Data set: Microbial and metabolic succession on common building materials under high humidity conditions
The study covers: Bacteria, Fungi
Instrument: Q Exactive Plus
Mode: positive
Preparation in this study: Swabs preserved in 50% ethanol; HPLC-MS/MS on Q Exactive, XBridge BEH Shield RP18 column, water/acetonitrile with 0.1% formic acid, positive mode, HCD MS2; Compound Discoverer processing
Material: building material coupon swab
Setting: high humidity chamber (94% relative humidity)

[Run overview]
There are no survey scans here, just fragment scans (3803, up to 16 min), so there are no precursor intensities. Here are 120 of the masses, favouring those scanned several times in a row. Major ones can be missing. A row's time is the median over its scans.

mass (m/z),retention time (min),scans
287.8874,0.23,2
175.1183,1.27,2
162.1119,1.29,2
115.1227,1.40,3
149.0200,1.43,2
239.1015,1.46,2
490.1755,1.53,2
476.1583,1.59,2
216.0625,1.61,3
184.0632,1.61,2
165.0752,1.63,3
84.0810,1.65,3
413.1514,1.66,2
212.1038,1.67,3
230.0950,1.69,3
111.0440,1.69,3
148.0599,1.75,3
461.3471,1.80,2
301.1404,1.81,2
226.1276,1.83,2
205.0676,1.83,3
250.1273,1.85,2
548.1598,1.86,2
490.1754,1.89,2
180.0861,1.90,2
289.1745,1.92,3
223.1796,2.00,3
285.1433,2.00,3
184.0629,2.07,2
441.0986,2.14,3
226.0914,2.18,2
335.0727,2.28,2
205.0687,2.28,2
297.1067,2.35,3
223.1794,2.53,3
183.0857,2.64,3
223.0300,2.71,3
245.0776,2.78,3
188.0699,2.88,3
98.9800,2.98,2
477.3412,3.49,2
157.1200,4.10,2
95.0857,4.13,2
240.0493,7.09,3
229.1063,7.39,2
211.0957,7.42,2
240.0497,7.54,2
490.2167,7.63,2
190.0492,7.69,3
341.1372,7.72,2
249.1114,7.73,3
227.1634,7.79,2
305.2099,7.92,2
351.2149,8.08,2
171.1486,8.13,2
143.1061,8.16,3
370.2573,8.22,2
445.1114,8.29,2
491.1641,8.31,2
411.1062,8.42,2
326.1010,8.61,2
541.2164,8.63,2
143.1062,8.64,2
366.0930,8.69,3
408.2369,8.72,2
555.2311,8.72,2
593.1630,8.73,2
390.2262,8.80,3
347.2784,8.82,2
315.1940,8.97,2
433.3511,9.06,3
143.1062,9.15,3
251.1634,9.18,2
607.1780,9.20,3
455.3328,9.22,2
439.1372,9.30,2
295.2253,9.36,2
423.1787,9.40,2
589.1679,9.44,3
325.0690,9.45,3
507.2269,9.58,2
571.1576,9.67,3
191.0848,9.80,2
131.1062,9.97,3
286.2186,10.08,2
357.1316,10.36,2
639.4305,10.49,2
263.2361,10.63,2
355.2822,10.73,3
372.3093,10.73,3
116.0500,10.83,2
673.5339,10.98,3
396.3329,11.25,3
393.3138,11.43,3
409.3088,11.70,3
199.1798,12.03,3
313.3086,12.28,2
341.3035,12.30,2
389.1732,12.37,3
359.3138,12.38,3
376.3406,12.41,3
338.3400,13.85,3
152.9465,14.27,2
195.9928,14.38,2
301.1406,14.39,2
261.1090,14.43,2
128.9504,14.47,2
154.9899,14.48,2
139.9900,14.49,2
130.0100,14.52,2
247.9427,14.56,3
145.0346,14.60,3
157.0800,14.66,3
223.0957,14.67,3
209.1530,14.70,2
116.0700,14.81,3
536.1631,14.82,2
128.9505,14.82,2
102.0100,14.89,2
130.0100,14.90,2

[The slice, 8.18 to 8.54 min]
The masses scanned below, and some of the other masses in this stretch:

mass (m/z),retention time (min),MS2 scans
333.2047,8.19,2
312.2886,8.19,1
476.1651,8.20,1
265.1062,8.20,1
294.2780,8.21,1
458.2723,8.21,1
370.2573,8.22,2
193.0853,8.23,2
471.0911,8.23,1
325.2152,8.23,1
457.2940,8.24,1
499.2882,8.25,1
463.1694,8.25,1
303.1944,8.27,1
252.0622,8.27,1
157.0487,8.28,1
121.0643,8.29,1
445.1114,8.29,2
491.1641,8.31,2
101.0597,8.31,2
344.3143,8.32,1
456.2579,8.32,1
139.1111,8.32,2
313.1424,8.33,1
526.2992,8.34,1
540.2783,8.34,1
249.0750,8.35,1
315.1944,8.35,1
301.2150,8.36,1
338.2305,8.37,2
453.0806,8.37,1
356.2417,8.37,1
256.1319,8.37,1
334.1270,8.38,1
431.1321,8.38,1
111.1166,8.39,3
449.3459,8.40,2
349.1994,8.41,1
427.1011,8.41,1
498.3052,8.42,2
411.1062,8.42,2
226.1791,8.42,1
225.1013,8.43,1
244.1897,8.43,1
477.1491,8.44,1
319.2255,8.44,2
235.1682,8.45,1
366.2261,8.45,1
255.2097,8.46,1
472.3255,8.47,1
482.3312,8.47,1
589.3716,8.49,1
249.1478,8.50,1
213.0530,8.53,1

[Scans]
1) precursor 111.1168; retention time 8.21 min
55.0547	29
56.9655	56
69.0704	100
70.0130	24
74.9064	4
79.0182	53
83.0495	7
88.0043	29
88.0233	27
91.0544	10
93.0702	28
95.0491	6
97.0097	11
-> The ion is C8H15+. This scan alone may not settle the call.

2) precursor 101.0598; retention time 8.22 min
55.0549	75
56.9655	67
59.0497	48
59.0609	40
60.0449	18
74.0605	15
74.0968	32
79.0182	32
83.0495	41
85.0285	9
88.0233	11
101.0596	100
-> Peaks explained: 83.0495 C5H7O+, 59.0497 C3H7O+, 55.0549 C4H7+. C5H9O2+; most likely C5H8O2 as [M+H]+. No structure assigned.

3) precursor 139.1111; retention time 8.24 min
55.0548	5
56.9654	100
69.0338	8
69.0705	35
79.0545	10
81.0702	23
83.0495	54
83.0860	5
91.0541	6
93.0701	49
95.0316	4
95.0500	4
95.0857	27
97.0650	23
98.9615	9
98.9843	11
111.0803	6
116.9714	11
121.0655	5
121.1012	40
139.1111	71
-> Fragments: 121.1012 C9H13+, 95.0857 C7H11+, 93.0701 C7H9+, 83.0495 C5H7O+, 81.0702 C6H9+, 69.0705 C5H9+. The ion is C9H15O+. Estimated probability 1.00.

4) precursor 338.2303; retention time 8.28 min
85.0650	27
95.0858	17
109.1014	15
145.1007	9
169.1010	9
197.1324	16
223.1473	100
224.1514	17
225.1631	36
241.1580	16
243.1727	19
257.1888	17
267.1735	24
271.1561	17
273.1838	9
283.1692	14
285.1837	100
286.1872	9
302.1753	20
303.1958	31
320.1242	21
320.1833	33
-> Fragments: 285.1837 C19H25O2+, 223.1473 C17H19+. C19H32NO4+; most likely C19H28O4 as [M+NH4]+. No structure assigned. Estimated probability 0.95.

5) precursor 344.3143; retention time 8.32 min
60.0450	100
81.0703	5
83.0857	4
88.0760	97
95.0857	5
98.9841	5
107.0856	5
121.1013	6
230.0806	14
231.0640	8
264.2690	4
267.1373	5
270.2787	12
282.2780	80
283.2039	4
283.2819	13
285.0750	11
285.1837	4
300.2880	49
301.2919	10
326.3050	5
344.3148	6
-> Assigned product ions: 300.2880 C18H38NO2+, 282.2780 C18H36NO+, 270.2787 C17H36NO+, 121.1013 C9H13+, 88.0760 C4H10NO+, 60.0450 C2H6NO+. The ion is C20H42NO3+. Estimated probability 0.98.
Candidates for C20H41NO3 [M+H]+, with the chance of each: 4-(hydroxymethyl)-2-methyl-6-tetradecyl-1,3-oxazinan-5-ol, CCCCCCCCCCCCCCC1OC(C)NC(CO)C1O (39%) | not listed (61%)

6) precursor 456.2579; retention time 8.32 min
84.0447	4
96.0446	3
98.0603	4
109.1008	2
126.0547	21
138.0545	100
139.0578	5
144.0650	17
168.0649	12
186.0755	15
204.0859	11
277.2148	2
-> Assigned ions: 204.0859 C8H14NO5+, 186.0755 C8H12NO4+, 168.0649 C8H10NO3+, 144.0650 C6H10NO3+, 138.0545 C7H8NO2+, 126.0547 C6H8NO2+. The ion is C23H38NO8+. Estimated probability 0.99.

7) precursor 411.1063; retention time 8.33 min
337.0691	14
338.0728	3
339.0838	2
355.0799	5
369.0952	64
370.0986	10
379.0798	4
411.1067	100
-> C22H19O8+; most likely C22H18O8 as [M+H]+. No structure assigned. Estimated probability 0.97. Class: Coumarins and derivatives.
Candidates for C22H18O8 [M+H]+, with the chance of each: Orlandin, COc1cc(=O)oc2c(-c3c(O)cc(C)c4c(OC)cc(=O)oc34)c(O)cc(C)c12 (17%) | COc1cc(C)c2c(O)cc(=O)oc2c1-c1c(OC)cc(C)c2c(O)cc(=O)oc12 (9%) | COc1cc(C)c2c(OC)cc(=O)oc2c1-c1c(O)cc(C)c2c(O)cc(=O)oc12 (in silico) (4%) | not listed (70%)

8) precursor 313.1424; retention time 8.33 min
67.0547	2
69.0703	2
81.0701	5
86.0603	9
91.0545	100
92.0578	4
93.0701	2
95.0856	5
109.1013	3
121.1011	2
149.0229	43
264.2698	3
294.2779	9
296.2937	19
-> Benzyl butyl phthalate, CCCCOC(=O)c1ccccc1C(=O)OCc1ccccc1 or a close isomer (C19H20O4, [M+H]+). Estimated probability 0.93. Class: Benzene and substituted derivatives.
Candidates for C19H20O4 [M+H]+, with the chance of each: Benzyl butyl phthalate, CCCCOC(=O)c1ccccc1C(=O)OCc1ccccc1 (26%) | not listed (74%)

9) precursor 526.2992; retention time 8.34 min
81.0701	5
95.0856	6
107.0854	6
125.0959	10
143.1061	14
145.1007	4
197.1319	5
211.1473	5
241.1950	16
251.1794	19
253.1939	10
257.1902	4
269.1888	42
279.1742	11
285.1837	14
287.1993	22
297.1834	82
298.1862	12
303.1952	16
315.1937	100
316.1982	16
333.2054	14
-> C27H44NO9+; most likely C27H40O9 as [M+NH4]+. No structure assigned. Estimated probability 0.94.

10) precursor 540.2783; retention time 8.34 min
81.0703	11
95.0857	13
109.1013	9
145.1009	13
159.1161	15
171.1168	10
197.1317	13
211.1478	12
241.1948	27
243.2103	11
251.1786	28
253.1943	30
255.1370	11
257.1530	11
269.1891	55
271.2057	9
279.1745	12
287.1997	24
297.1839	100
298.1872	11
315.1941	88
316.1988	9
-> Assigned product ions: 315.1941 C20H27O3+, 297.1839 C20H25O2+. C27H42NO10+; most likely C27H38O10 as [M+NH4]+. No structure assigned. Estimated probability 0.95.

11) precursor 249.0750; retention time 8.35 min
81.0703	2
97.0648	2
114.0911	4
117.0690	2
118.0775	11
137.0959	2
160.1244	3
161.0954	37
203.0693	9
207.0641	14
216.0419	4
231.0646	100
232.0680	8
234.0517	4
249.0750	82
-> Assigned product ions: 231.0646 C13H11O4+, 207.0641 C11H11O4+, 203.0693 C12H11O3+, 161.0954 C11H13O+. C13H13O5+; most likely C13H12O5 as [M+H]+. No structure assigned. Estimated probability 0.99.

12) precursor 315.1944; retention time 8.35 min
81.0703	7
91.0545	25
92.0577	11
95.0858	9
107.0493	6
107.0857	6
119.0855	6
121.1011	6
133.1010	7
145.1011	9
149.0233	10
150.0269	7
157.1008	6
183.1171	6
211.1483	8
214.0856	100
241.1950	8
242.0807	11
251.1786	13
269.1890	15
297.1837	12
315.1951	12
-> Fragments: 297.1837 C20H25O2+, 269.1890 C19H25O+, 251.1786 C19H23+, 149.0233 C8H5O3+, 95.0858 C7H11+, 91.0545 C7H7+. The ion is C20H27O3+. Some main peaks are unassigned, so the spectrum may be mixed.

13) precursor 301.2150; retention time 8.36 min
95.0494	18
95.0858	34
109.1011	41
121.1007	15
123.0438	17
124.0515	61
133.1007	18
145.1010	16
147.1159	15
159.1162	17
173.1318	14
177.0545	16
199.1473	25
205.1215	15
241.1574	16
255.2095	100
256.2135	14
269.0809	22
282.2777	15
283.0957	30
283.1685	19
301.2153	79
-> Fragments: 255.2095 C19H27+, 109.1011 C8H13+, 95.0858 C7H11+. The ion is C20H29O2+. Estimated probability 1.00.

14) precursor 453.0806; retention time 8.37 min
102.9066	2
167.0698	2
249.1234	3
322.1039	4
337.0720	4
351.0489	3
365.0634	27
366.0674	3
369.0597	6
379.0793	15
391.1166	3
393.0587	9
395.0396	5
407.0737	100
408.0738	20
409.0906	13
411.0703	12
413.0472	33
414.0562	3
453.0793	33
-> Peaks explained: 411.0703 C21H15O9+, 409.0906 C22H17O8+, 407.0737 C22H15O8+, 393.0587 C21H13O8+, 379.0793 C21H15O7+, 365.0634 C20H13O7+. C23H17O10+; most likely C23H16O10 as [M+H]+. No structure assigned. Estimated probability 0.93.

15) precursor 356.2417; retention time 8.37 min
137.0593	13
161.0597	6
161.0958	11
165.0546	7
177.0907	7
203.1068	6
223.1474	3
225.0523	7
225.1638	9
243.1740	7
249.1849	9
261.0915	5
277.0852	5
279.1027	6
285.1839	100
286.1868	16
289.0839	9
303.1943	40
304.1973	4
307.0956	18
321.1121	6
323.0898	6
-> The ion is C19H34NO5+. Estimated probability 0.93.

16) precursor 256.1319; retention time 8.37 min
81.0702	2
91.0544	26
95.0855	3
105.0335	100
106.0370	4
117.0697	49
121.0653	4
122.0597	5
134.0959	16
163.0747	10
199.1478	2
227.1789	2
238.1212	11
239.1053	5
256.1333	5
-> Fragments: 117.0697 C9H9+, 105.0335 C7H5O+, 91.0544 C7H7+. Level 2: N-Benzoyl-L-phenylalaninol | C16H17NO2 | [M+H]+ | O=C(NC(CO)Cc1ccccc1)c1ccccc1 No standard was run, so an isomer is possible.

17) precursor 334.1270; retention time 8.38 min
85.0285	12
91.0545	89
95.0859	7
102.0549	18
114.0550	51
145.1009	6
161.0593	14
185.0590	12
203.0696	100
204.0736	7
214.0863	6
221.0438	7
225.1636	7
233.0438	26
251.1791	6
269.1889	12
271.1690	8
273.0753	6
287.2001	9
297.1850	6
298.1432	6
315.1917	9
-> Assigned product ions: 233.0438 C12H9O5+, 203.0696 C12H11O3+, 114.0550 C5H8NO2+, 91.0545 C7H7+. Ion formula probably C17H20NO6+. Estimated probability 0.78.

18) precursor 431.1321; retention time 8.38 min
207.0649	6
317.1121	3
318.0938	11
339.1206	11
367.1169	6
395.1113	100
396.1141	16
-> The ion is C22H23O9+. Estimated probability 0.90.

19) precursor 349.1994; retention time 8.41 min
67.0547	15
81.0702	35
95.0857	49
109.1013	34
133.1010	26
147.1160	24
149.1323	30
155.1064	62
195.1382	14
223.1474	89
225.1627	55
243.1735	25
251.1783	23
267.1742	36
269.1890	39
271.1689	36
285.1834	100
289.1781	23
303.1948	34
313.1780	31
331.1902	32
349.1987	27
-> Peaks explained: 285.1834 C19H25O2+, 269.1890 C19H25O+, 225.1627 C17H21+, 223.1474 C17H19+, 155.1064 C9H15O2+, 95.0857 C7H11+. C20H29O5+; most likely C20H28O5 as [M+H]+. No structure assigned. Estimated probability 0.72.

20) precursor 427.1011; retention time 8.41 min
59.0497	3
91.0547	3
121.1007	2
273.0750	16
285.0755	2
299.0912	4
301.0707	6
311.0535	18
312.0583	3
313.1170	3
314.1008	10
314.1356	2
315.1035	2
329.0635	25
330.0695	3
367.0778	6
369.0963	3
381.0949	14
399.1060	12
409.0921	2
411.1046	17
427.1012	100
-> The ion is C22H19O9+. Estimated probability 0.98.

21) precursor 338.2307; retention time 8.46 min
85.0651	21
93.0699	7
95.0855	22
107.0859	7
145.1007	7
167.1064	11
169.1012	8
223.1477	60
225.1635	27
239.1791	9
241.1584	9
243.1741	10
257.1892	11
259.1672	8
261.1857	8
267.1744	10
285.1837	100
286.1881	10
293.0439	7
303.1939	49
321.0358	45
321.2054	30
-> Assigned product ions: 321.2054 C19H29O4+, 303.1939 C19H27O3+, 285.1837 C19H25O2+, 225.1635 C17H21+, 223.1477 C17H19+, 95.0855 C7H11+. C19H32NO4+; most likely C19H28O4 as [M+NH4]+. No structure assigned. Estimated probability 0.94.

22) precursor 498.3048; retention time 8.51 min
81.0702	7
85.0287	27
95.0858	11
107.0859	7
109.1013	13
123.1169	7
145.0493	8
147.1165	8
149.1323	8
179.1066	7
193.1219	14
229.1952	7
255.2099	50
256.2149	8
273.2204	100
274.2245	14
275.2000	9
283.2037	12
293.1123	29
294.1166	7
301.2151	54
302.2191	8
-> C26H44NO8+; most likely C26H40O8 as [M+NH4]+. No structure assigned. Estimated probability 0.80.

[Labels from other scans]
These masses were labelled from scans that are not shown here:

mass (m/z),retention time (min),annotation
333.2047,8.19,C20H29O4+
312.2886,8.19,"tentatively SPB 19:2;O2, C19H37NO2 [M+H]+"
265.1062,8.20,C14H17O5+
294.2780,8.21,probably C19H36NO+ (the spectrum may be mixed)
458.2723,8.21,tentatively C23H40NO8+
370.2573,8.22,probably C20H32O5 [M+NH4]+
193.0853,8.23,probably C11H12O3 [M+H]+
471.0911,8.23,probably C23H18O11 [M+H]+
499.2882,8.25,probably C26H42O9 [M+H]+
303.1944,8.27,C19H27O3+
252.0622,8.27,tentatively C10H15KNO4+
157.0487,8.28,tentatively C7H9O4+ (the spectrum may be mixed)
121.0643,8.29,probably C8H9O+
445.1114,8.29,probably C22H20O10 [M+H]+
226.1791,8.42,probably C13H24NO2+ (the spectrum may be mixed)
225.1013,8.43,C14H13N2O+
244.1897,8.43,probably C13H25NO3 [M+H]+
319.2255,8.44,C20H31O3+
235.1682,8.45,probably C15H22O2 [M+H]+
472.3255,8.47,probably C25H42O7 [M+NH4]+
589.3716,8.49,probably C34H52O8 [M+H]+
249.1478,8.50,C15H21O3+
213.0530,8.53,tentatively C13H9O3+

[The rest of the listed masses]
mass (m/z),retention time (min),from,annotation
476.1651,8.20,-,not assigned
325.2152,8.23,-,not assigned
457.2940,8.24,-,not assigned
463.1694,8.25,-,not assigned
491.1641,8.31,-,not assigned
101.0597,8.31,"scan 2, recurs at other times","probably C5H8O2 [M+H]+ (perhaps background, or a peak's tail)"
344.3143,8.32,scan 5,C20H42NO3+
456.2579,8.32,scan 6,C23H38NO8+
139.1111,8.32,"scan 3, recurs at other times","C9H15O+ (perhaps background, or a peak's tail)"
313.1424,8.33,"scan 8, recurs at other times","Benzyl butyl phthalate or an isomer, C19H20O4 [M+H]+, usually a lab contaminant (perhaps background, or a peak's tail)"
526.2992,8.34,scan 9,probably C27H40O9 [M+NH4]+
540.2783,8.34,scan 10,probably C27H38O10 [M+NH4]+
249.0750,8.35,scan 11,probably C13H12O5 [M+H]+
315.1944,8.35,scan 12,probably C20H27O3+ (the spectrum may be mixed)
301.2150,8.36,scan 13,C20H29O2+
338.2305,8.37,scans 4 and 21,probably C19H28O4 [M+NH4]+
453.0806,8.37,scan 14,probably C23H16O10 [M+H]+
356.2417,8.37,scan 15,C19H34NO5+
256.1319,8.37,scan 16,"putatively N-Benzoyl-L-phenylalaninol, C16H17NO2 [M+H]+"
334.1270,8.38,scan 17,tentatively C17H20NO6+
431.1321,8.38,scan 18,C22H23O9+
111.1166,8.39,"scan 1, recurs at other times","probably C8H15+ (perhaps background, or a peak's tail)"
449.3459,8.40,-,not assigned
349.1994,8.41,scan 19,probably C20H28O5 [M+H]+
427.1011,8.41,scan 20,C22H19O9+
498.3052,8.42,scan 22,probably C26H40O8 [M+NH4]+
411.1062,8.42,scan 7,probably C22H18O8 [M+H]+
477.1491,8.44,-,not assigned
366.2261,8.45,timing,probably [M+NH4]+ of the molecule that gives 349.1994 (C20H28O5)
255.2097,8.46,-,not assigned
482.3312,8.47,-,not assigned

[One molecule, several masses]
- At 8.41 min, 2 masses probably come from one molecule, C20H28O5: 349.1994 [M+H]+ and 366.2261 [M+NH4]+.